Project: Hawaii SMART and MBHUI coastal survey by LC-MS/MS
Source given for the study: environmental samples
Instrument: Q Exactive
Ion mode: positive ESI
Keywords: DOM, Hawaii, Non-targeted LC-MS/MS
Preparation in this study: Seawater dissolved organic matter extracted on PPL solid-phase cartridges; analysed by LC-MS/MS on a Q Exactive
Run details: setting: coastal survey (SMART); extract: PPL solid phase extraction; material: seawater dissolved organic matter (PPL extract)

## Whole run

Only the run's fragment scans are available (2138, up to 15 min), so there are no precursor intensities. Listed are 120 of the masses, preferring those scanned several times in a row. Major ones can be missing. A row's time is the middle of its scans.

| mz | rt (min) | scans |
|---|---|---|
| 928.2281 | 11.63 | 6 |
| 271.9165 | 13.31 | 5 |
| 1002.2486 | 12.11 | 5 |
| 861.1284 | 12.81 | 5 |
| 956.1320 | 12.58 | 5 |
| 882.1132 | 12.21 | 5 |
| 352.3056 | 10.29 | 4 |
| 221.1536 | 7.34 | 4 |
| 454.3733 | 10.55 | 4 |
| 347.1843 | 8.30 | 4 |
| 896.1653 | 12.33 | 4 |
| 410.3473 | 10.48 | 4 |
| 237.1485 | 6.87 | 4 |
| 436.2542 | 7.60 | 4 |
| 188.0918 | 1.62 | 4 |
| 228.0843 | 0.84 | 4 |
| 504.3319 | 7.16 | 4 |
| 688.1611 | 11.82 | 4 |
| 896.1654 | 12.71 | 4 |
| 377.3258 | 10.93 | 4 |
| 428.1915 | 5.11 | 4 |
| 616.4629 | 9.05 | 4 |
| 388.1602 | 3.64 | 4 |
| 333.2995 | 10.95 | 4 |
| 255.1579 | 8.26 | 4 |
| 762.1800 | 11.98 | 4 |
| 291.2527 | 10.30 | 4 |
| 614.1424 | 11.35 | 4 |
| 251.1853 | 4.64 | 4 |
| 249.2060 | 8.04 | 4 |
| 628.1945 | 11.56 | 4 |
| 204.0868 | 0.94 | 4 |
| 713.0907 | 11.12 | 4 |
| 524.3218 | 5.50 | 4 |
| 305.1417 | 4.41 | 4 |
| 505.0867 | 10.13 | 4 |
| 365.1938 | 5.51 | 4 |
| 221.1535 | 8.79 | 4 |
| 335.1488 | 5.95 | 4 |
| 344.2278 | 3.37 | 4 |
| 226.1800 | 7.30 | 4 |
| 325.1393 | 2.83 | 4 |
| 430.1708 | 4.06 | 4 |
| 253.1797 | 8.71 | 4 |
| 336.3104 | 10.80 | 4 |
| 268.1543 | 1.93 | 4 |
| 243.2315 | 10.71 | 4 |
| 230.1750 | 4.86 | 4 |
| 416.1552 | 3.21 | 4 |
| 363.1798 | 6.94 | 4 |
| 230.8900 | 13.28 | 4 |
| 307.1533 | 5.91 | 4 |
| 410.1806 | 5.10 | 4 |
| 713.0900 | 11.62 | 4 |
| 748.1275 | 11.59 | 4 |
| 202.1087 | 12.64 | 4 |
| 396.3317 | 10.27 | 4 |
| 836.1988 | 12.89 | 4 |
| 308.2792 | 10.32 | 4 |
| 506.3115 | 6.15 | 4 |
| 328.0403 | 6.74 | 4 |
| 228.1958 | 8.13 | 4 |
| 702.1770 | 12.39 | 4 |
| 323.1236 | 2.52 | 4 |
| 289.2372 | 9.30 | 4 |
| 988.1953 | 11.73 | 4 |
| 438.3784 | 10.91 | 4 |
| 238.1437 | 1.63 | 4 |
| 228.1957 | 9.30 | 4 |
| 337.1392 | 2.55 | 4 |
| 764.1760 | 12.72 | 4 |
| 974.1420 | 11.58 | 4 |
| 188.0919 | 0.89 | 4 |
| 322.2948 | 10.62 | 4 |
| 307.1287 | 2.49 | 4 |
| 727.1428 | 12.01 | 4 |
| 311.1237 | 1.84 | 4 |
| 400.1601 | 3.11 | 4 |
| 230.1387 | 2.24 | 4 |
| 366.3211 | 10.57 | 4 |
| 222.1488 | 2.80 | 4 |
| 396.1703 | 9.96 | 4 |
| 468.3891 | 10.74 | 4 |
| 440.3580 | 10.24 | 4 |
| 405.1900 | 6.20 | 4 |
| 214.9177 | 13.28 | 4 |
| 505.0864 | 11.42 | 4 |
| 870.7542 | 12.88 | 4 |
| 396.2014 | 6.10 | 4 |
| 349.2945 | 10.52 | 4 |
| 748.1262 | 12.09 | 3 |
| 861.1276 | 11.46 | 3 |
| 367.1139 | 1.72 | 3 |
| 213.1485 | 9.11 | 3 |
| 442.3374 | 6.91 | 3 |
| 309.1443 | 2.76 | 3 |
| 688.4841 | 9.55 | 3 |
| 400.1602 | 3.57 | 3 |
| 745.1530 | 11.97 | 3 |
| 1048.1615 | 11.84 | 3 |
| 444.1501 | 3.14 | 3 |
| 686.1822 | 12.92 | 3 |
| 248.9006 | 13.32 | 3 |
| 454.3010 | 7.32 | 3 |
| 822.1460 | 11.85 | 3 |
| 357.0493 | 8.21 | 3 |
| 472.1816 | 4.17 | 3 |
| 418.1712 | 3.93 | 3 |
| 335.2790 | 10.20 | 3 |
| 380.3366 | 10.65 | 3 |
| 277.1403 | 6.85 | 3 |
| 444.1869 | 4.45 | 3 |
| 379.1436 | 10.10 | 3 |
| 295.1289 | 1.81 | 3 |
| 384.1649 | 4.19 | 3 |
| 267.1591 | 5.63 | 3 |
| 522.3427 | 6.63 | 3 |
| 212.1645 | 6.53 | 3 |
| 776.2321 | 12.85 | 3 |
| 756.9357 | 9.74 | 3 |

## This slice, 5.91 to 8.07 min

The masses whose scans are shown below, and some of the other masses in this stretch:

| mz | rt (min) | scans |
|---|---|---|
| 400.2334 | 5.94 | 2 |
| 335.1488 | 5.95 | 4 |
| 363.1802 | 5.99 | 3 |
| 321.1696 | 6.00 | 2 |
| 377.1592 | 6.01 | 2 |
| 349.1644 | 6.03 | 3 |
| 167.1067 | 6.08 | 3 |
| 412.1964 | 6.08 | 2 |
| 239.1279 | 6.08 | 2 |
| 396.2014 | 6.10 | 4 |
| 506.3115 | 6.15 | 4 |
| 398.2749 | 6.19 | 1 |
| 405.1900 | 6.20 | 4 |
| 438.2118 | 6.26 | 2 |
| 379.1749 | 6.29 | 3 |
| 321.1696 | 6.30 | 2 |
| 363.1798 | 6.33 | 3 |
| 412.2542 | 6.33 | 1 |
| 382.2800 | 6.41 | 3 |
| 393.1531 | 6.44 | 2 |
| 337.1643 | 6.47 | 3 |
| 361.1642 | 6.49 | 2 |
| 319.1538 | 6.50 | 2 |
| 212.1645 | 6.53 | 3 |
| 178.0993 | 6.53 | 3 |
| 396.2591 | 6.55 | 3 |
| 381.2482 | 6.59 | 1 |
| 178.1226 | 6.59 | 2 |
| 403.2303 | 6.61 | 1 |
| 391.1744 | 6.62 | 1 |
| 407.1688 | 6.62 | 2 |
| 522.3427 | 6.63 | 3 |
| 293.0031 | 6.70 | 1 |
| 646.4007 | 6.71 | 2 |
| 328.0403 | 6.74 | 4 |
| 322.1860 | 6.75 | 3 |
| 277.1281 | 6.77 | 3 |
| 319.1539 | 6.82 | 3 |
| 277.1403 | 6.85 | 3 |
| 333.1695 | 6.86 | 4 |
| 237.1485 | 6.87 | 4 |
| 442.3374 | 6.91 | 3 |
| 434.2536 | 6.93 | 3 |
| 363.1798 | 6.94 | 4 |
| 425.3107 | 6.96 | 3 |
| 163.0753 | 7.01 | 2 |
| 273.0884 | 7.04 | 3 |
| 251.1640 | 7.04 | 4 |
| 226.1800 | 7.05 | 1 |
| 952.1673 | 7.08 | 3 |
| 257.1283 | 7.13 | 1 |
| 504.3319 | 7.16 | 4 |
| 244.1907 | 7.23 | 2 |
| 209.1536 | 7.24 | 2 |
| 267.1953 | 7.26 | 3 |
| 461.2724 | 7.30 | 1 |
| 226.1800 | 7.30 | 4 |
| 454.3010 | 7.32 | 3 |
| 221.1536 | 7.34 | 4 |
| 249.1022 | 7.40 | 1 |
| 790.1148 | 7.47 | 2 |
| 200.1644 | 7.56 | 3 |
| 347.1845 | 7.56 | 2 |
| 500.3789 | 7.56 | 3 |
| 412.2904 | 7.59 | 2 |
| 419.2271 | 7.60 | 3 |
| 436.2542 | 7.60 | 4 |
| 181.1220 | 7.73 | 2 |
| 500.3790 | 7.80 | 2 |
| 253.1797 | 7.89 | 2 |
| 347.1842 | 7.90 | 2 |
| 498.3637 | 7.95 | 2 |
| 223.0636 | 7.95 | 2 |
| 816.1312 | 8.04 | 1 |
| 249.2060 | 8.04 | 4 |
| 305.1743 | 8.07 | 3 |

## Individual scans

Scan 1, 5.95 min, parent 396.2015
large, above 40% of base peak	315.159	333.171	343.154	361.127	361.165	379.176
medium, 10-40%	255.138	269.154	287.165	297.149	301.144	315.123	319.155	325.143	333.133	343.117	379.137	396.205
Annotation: C20H30NO7+; most likely C20H26O7 as [M+NH4]+. No structure assigned.
Peak assignments: 396.205 precursor; 379.176 C20H27O7+ (NH3 lost); 361.165 C20H25O6+ (H2O + NH3 lost); 343.154 C20H23O5+ (2 H2O + NH3 lost); 333.171 C19H25O5+ (CH5NO2 lost); 325.143 C20H21O4+; 319.155 C18H23O5+ (C2H7NO2 lost); 315.159 C19H23O4+; 315.123 C18H19O5+; 301.144 C18H21O4+; 297.149 C19H21O3+; 287.165 C18H23O3+; 269.154 C18H21O2+; 255.138 C17H19O2+

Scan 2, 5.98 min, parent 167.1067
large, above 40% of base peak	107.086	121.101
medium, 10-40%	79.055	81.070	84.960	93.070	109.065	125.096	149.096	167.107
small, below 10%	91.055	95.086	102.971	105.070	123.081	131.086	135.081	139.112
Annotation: Composition C10H15O2+; not identified further.
Peak assignments: 167.107 precursor; 149.096 C10H13O+ (H2O lost); 139.112 C9H15O+ (CO lost); 135.081 C9H11O+ (CH4O lost); 131.086 C10H11+ (2 H2O lost); 125.096 C8H13O+ (C2H2O lost); 123.081 C8H11O+ (C2H4O lost); 121.101 C9H13+ (CH2O2 lost); 109.065 C7H9O+ (C3H6O lost); 107.086 C8H11+ (C2H4O2 lost); 105.070 C8H9+ (C2H6O2 lost); 95.086 C7H11+ (C3H4O2 lost); 93.070 C7H9+ (C3H6O2 lost); 91.055 C7H7+ (C3H8O2 lost); 81.070 C6H9+ (C4H6O2 lost); 79.055 C6H7+ (C4H8O2 lost)

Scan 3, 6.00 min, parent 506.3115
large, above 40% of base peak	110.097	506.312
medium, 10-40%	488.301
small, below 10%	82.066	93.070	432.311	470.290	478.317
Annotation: Tentative composition C28H44NO7+.
Peak assignments: 506.312 precursor; 488.301 C28H42NO6+ (H2O lost); 432.311 C26H42NO4+ (C2H2O3 lost); 110.097 C7H12N+; 93.070 C7H9+

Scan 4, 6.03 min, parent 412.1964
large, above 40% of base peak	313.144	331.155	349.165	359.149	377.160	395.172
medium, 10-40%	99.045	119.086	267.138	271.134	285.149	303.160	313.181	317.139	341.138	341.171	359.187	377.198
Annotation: C20H30NO8+; most likely C20H26O8 as [M+NH4]+. No structure assigned.
Peak assignments: 395.172 C20H27O8+ (NH3 lost); 377.160 C20H25O7+ (H2O + NH3 lost); 359.149 C20H23O6+ (2 H2O + NH3 lost); 349.165 C19H25O6+ (CH5NO2 lost); 341.138 C20H21O5+; 331.155 C19H23O5+; 317.139 C18H21O5+; 313.144 C19H21O4+; 303.160 C18H23O4+; 285.149 C18H21O3+; 271.134 C17H19O3+; 267.138 C18H19O2+; 119.086 C9H11+; 99.045 C5H7O2+

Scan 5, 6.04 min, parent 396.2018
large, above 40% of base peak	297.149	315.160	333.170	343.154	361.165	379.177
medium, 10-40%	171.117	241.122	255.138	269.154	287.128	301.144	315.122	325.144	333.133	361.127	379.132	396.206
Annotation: C20H30NO7+; most likely C20H26O7 as [M+NH4]+. No structure assigned.
Peak assignments: 396.206 precursor; 379.177 C20H27O7+ (NH3 lost); 361.165 C20H25O6+ (H2O + NH3 lost); 343.154 C20H23O5+ (2 H2O + NH3 lost); 333.170 C19H25O5+ (CH5NO2 lost); 333.133 C18H21O6+; 325.144 C20H21O4+; 315.160 C19H23O4+; 315.122 C18H19O5+; 301.144 C18H21O4+; 297.149 C19H21O3+; 287.128 C17H19O4+; 269.154 C18H21O2+; 255.138 C17H19O2+; 171.117 C13H15+

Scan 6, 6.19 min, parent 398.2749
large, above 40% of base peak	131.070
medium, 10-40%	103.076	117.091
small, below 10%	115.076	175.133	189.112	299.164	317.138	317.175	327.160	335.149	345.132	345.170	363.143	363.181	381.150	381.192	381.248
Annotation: C18H40NO8+; most likely C18H36O8 as [M+NH4]+. No structure assigned. Class: Organooxygen compounds.
Peak assignments: 381.248 C18H37O8+ (NH3 lost); 189.112 C9H17O4+; 175.133 C9H19O3+; 131.070 C6H11O3+; 117.091 C6H13O2+; 115.076 C6H11O2+; 103.076 C5H11O2+
Structure candidates for C18H36O8 [M+NH4]+, most likely first: CC(O)COC(C)COC(C)COC(C)COC(C)COC(C)C(=O)O (in silico): 0.14; CC(O)COC(C)COC(C)COC(C)C(=O)OC(C)COC(C)CO: 0.05; not listed: 0.81

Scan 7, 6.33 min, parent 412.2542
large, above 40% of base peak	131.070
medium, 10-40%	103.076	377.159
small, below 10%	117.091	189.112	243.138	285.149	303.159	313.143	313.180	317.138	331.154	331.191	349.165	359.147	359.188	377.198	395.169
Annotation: C18H38NO9+; most likely C18H34O9 as [M+NH4]+. No structure assigned.
Peak assignments: 189.112 C9H17O4+; 131.070 C6H11O3+; 117.091 C6H13O2+; 103.076 C5H11O2+

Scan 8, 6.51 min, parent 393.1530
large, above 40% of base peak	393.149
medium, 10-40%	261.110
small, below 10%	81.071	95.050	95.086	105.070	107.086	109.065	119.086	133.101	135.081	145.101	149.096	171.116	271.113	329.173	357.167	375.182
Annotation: Small ions: 149.096 C10H13O+, 145.101 C11H13+, 135.081 C9H11O+, 133.101 C10H13+, 119.086 C9H11+, 109.065 C7H9O+, 107.086 C8H11+, 105.070 C8H9+, 95.086 C7H11+, 95.050 C6H7O+, 81.071 C6H9+.

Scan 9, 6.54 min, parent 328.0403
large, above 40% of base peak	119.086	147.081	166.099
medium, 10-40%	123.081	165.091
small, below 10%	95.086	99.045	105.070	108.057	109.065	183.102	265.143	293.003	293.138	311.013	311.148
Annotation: Small ions: 123.081 C8H11O+, 119.086 C9H11+, 109.065 C7H9O+, 105.070 C8H9+. Candidate ion formulas, none certain: C14H15ClNO4S+ 0.12.

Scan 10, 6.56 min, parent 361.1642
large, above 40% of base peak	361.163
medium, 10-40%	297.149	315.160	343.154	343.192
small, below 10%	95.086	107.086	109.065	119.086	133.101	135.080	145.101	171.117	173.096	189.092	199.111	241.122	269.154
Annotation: Tentative composition C18H26NaO6+.
Peak assignments: 361.163 precursor; 269.154 C18H21O2+; 241.122 C16H17O2+; 189.092 C12H13O2+; 173.096 C12H13O+; 171.117 C13H15+; 145.101 C11H13+; 135.080 C9H11O+; 133.101 C10H13+; 119.086 C9H11+; 109.065 C7H9O+; 107.086 C8H11+; 95.086 C7H11+

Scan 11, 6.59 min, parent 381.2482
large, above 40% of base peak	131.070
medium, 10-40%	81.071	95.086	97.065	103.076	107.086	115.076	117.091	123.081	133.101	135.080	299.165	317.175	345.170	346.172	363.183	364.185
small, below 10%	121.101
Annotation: Tentative composition C18H37O8+.
Peak assignments: 135.080 C9H11O+; 133.101 C10H13+; 131.070 C6H11O3+; 123.081 C8H11O+; 121.101 C9H13+; 117.091 C6H13O2+; 115.076 C6H11O2+; 107.086 C8H11+; 103.076 C5H11O2+; 97.065 C6H9O+; 95.086 C7H11+; 81.071 C6H9+

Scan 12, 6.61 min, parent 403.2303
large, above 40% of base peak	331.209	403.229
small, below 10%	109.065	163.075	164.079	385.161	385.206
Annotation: C18H36NaO8+; most likely C18H36O8 as [M+Na]+. No structure assigned.
Peak assignments: 403.229 precursor; 331.209 C15H32NaO6+ (C3H4O2 lost); 163.075 C10H11O2+
Structure candidates for C18H36O8 [M+Na]+, most likely first: CCC(C)COCCOCCOCCOCCOCCOCCC(=O)O: 0.27; CCCCCOCCOCCOCCOCCOCCOCCC(=O)O: 0.22; CC(O)COC(C)COC(C)COC(C)COC(C)COCCC(=O)O: 0.05; not listed: 0.46

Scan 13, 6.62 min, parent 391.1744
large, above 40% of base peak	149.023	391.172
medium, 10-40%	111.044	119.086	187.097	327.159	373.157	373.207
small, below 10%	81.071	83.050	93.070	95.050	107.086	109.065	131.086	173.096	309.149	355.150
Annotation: Mass differences fit CH2O2 + H2O to 327.159. Candidate ion formulas, none certain: C21H27O7+ 0.84. If right, neutral C21H26O7, [M+H]+. Under C21H27O7+: assigned product ions: 327.159 C20H23O4+, 309.149 C20H21O3+, 187.097 C9H15O4+, 173.096 C12H13O+, 149.023 C8H5O3+, 131.086 C10H11+, 119.086 C9H11+, 111.044 C6H7O2+, 109.065 C7H9O+, 107.086 C8H11+, 95.050 C6H7O+, 93.070 C7H9+, 83.050 C5H7O+, 81.071 C6H9+.

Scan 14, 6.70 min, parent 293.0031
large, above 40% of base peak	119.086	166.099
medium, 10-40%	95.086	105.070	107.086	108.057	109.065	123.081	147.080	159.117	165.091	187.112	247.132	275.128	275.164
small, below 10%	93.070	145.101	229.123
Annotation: No confident match or formula.

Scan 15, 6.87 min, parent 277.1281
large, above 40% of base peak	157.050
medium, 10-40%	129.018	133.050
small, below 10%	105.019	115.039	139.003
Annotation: Putatively Triethyl citrate (C12H20O7, [M+H]+): C(=O)(CC(O)(CC(=O)OCC)C(=O)OCC)OCC A positional isomer or stereoisomer could give the same spectrum.
Peak assignments: 157.050 C7H9O4+; 133.050 C5H9O4+; 129.018 C5H5O4+; 115.039 C5H7O3+; 105.019 C3H5O4+

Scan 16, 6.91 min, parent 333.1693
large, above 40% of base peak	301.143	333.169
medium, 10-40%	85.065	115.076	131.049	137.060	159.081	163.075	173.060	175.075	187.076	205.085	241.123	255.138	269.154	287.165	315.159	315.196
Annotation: Composition C19H25O5+; not identified further.
Peak assignments: 333.169 precursor; 315.159 C19H23O4+ (H2O lost); 301.143 C18H21O4+ (CH4O lost); 287.165 C18H23O3+ (CH2O2 lost); 269.154 C18H21O2+ (CH2O2 + H2O lost); 255.138 C17H19O2+ (C2H6O3 lost); 241.123 C16H17O2+ (C3H8O3 lost); 187.076 C12H11O2+; 175.075 C11H11O2+; 173.060 C11H9O2+; 163.075 C10H11O2+; 159.081 C11H11O+; 137.060 C8H9O2+; 131.049 C9H7O+; 115.076 C6H11O2+; 85.065 C5H9O+

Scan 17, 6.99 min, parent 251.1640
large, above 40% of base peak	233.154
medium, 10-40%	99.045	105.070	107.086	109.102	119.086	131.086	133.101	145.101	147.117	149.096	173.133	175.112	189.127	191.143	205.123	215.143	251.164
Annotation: C15H23O3+; most likely C15H22O3 as [M+H]+. No structure assigned.
Peak assignments: 251.164 precursor; 233.154 C15H21O2+ (H2O lost); 215.143 C15H19O+ (2 H2O lost); 205.123 C13H17O2+ (C2H6O lost); 191.143 C13H19O+ (C2H4O2 lost); 189.127 C13H17O+ (C2H6O2 lost); 175.112 C12H15O+ (C3H8O2 lost); 173.133 C13H17+ (C2H6O3 lost); 149.096 C10H13O+; 147.117 C11H15+; 145.101 C11H13+; 133.101 C10H13+; 131.086 C10H11+; 119.086 C9H11+; 109.102 C8H13+; 107.086 C8H11+; 105.070 C8H9+; 99.045 C5H7O2+

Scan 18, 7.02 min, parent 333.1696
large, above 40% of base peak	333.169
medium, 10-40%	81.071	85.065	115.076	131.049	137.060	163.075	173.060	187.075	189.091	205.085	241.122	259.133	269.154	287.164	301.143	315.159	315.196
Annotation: Composition C19H25O5+; not identified further.
Peak assignments: 333.169 precursor; 315.159 C19H23O4+ (H2O lost); 301.143 C18H21O4+ (CH4O lost); 287.164 C18H23O3+ (CH2O2 lost); 269.154 C18H21O2+ (CH2O2 + H2O lost); 259.133 C16H19O3+ (C3H6O2 lost); 189.091 C12H13O2+; 187.075 C12H11O2+; 173.060 C11H9O2+; 163.075 C10H11O2+; 137.060 C8H9O2+; 131.049 C9H7O+; 115.076 C6H11O2+; 85.065 C5H9O+; 81.071 C6H9+

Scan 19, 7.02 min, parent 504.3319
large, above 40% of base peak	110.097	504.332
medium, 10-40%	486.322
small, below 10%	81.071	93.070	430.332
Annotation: Composition C29H46NO6+; not identified further.
Peak assignments: 504.332 precursor; 486.322 C29H44NO5+ (H2O lost); 430.332 C27H44NO3+ (C2H2O3 lost); 110.097 C7H12N+; 93.070 C7H9+

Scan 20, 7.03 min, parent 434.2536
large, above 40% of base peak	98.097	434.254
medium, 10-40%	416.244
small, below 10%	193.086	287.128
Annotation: C24H36NO6+; most likely C24H35NO6 as [M+H]+. No structure assigned.
Peak assignments: 434.254 precursor; 416.244 C24H34NO5+ (H2O lost); 193.086 C11H13O3+; 98.097 C6H12N+
Structure candidates for C24H35NO6 [M+H]+, most likely first: CC1=CC2OC(=O)C(CN3CCCCC3)C2C(OC(=O)C(C)C)CC(C)(O)C=CC1=O: 0.11; not listed: 0.89

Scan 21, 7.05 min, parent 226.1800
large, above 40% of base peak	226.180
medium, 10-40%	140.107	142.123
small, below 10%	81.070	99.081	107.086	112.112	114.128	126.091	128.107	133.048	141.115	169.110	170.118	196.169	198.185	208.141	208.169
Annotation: C13H24NO2+; most likely C13H23NO2 as [M+H]+. No structure assigned.
Peak assignments: 226.180 precursor; 198.185 C12H24NO+ (CO lost); 196.169 C12H22NO+ (CH2O lost); 170.118 C9H16NO2+ (C4H8 lost); 142.123 C8H16NO+ (C5H8O lost); 140.107 C8H14NO+ (C5H10O lost); 128.107 C7H14NO+ (C6H10O lost); 126.091 C7H12NO+; 114.128 C7H16N+; 112.112 C7H14N+; 107.086 C8H11+; 99.081 C6H11O+; 81.070 C6H9+

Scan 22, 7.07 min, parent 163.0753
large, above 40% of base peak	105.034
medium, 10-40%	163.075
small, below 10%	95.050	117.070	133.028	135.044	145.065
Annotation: Composition C10H11O2+; not identified further.
Peak assignments: 163.075 precursor; 145.065 C10H9O+ (H2O lost); 105.034 C7H5O+ (C3H6O lost); 95.050 C6H7O+ (C4H4O lost)

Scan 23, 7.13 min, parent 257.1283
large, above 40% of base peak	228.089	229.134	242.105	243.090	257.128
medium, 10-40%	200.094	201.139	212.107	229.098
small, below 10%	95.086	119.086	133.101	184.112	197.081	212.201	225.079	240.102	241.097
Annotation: Composition C15H17N2O2+; not identified further.
Peak assignments: 257.128 precursor; 242.105 C14H14N2O2+•; 240.102 C15H14NO2+ (NH3 lost); 229.134 C14H17N2O+ (CO lost); 229.098 C13H13N2O2+ (C2H4 lost); 212.107 C14H14NO+ (CH3NO lost); 201.139 C13H17N2+ (C2O2 lost); 200.094 C12H12N2O+•; 184.112 C13H14N+ (C2H3NO2 lost); 133.101 C10H13+; 119.086 C9H11+; 95.086 C7H11+

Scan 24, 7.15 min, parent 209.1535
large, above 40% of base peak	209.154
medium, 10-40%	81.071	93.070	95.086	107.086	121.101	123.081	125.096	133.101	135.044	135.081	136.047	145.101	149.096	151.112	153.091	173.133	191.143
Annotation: Composition C13H21O2+; not identified further.
Peak assignments: 209.154 precursor; 191.143 C13H19O+ (H2O lost); 173.133 C13H17+ (2 H2O lost); 153.091 C9H13O2+ (C4H8 lost); 151.112 C10H15O+ (C3H6O lost); 149.096 C10H13O+ (C3H8O lost); 145.101 C11H13+; 135.081 C9H11O+ (C4H10O lost); 133.101 C10H13+ (C3H8O2 lost); 125.096 C8H13O+ (C5H8O lost); 123.081 C8H11O+ (C5H10O lost); 121.101 C9H13+ (C4H8O2 lost); 107.086 C8H11+; 95.086 C7H11+; 93.070 C7H9+; 81.071 C6H9+

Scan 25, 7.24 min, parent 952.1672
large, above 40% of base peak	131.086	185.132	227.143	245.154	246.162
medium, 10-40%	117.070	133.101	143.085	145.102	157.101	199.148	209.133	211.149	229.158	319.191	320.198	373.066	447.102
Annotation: Small ions: 157.101 C12H13+, 145.102 C11H13+, 143.085 C11H11+, 133.101 C10H13+, 131.086 C10H11+, 117.070 C9H9+.

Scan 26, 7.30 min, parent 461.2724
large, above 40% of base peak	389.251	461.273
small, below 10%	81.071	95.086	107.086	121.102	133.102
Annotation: Candidate ion formulas, none certain: C27H41O4S+ 0.15.

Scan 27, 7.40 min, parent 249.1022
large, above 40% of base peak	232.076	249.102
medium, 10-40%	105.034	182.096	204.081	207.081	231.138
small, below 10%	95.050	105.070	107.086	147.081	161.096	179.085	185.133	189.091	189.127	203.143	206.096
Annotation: Tentatively 2-cyano-3,3-diphenylprop-2-enamide, N#CC(C(N)=O)=C(c1ccccc1)c1ccccc1 or a related isomer (C16H12N2O, [M+H]+).
Peak assignments: 249.102 precursor; 232.076 C16H10NO+ (NH3 lost); 207.081 C15H11O+ (CH2N2 lost); 206.096 C15H12N+ (HNCO lost); 204.081 C15H10N+ (CH3NO lost); 182.096 C13H12N+ (C3HNO lost); 179.085 C14H11+ (C2H2N2O lost); 105.070 C8H9+; 105.034 C7H5O+; 95.050 C6H7O+
Structure candidates for C16H12N2O [M+H]+, most likely first: 2-cyano-3,3-diphenylprop-2-enamide, N#CC(C(N)=O)=C(c1ccccc1)c1ccccc1: 0.27; not listed: 0.73

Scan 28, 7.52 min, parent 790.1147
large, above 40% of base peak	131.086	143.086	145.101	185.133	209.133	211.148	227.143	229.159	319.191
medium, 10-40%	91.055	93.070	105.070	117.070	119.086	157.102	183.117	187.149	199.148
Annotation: Small ions: 157.102 C12H13+, 145.101 C11H13+, 143.086 C11H11+, 131.086 C10H11+, 119.086 C9H11+, 117.070 C9H9+, 105.070 C8H9+, 93.070 C7H9+, 91.055 C7H7+.

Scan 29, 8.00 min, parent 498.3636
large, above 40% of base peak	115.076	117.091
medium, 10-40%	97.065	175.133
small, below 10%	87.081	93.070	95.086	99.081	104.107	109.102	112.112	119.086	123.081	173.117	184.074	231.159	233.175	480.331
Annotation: C24H52NO9+; most likely C24H48O9 as [M+NH4]+. No structure assigned.
Peak assignments: 233.175 C12H25O4+; 175.133 C9H19O3+; 117.091 C6H13O2+; 115.076 C6H11O2+; 97.065 C6H9O+

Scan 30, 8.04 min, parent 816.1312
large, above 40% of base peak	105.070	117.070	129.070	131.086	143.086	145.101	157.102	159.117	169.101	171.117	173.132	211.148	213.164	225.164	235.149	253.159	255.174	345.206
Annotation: Small ions: 171.117 C13H15+, 169.101 C13H13+, 159.117 C12H15+, 157.102 C12H13+, 145.101 C11H13+, 143.086 C11H11+, 131.086 C10H11+, 129.070 C10H9+, 117.070 C9H9+, 105.070 C8H9+.

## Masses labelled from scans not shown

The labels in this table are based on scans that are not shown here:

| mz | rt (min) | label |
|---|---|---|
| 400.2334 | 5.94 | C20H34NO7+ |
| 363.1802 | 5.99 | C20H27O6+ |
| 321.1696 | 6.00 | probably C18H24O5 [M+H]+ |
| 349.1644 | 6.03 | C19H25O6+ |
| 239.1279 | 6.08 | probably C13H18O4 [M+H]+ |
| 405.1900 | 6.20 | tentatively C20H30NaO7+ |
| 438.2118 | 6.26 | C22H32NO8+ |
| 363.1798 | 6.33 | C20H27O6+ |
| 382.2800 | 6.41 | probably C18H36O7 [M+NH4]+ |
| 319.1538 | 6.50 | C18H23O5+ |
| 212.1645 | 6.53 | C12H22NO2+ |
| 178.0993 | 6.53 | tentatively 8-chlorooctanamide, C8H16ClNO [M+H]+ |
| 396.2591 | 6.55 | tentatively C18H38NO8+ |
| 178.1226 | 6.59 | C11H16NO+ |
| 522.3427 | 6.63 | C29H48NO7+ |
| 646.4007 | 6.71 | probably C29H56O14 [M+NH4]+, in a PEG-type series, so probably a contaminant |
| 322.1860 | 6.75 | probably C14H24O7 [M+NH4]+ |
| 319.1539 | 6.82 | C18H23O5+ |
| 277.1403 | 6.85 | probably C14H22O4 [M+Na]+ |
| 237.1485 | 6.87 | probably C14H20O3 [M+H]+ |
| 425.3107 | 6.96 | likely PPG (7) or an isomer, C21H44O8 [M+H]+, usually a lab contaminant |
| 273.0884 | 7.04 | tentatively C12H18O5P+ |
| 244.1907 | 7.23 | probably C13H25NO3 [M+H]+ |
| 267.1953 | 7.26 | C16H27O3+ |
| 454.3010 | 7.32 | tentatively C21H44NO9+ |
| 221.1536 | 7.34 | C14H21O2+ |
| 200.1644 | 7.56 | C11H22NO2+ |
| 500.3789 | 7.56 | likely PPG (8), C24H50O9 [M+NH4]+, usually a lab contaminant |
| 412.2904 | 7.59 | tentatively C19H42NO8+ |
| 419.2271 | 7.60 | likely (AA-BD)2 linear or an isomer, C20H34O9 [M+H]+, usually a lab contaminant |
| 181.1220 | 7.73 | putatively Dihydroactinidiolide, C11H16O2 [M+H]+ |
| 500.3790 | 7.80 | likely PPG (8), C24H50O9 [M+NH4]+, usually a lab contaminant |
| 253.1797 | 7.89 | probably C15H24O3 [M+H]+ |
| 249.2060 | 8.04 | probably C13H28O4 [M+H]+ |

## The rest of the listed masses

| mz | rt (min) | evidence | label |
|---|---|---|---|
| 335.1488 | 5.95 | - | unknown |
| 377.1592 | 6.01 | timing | probably [M+H-H2O]+ of the molecule that gives 412.1964 (C20H26O8) |
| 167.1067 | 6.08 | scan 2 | C10H15O2+ |
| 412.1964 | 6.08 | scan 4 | probably C20H26O8 [M+NH4]+ |
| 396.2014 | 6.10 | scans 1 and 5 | probably C20H26O7 [M+NH4]+ |
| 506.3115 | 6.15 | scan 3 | tentatively C28H44NO7+ |
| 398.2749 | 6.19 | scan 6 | probably C18H36O8 [M+NH4]+ |
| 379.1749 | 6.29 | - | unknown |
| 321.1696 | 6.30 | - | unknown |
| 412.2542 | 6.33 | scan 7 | probably C18H34O9 [M+NH4]+ |
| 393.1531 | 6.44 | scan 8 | unknown |
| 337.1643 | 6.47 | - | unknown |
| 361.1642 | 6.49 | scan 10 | tentatively C18H26NaO6+ |
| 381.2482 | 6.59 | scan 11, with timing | probably [M+H]+ of the molecule that gives 403.2303 (C18H36O8) |
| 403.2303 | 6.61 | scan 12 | probably C18H36O8 [M+Na]+ |
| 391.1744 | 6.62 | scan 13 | unknown |
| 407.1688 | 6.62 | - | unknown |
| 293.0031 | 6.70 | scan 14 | unknown |
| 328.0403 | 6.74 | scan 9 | unknown |
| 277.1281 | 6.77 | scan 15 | putatively Triethyl citrate, C12H20O7 [M+H]+, usually a lab contaminant |
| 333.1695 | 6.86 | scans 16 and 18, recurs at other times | C19H25O5+ (perhaps background, or a peak's tail) |
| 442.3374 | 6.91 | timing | probably [M+NH4]+ of the molecule that gives 425.3107 (likely PPG (7) or an isomer), usually a lab contaminant |
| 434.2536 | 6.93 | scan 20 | probably C24H35NO6 [M+H]+ |
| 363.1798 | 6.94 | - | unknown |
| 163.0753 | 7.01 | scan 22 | C10H11O2+ |
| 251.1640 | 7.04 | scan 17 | probably C15H22O3 [M+H]+ |
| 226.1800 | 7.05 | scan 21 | probably C13H23NO2 [M+H]+ |
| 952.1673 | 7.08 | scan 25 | unknown |
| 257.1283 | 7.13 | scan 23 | C15H17N2O2+ |
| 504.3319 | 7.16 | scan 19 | C29H46NO6+ |
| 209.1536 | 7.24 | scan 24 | C13H21O2+ |
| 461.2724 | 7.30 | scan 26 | unknown |
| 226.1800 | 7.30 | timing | probably [M+H-H2O]+ of the molecule that gives 244.1907 (C13H25NO3) |
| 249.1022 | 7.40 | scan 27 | tentatively 2-cyano-3,3-diphenylprop-2-enamide or an isomer, C16H12N2O [M+H]+ |
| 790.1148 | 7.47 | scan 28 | unknown |
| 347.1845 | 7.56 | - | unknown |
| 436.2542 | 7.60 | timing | probably [M+NH4]+ of the molecule that gives 419.2271 (likely (AA-BD)2 linear or an isomer), usually a lab contaminant |
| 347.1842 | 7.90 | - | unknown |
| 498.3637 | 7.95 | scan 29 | probably C24H48O9 [M+NH4]+ |
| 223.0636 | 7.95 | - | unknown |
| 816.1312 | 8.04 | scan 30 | unknown |
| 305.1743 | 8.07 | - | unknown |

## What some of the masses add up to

- At 6.08 min, 2 masses probably come from one molecule, C20H26O8: 412.1964 [M+NH4]+ and 377.1592 [M+H-H2O]+.
- At 6.61 min, 2 masses probably come from one molecule, C18H36O8: 403.2303 [M+Na]+ and 381.2482 [M+H]+.
- At 6.96 min, 2 masses probably come from one molecule, likely PPG (7) or an isomer (C21H44O8), usually a lab contaminant: 425.3107 [M+H]+ and 442.3374 [M+NH4]+.
- At 7.23 min, 2 masses probably come from one molecule, C13H25NO3: 244.1907 [M+H]+ and 226.1800 [M+H-H2O]+.
- At 7.60 min, 2 masses probably come from one molecule, likely (AA-BD)2 linear or an isomer (C20H34O9), usually a lab contaminant: 419.2271 [M+H]+ and 436.2542 [M+NH4]+.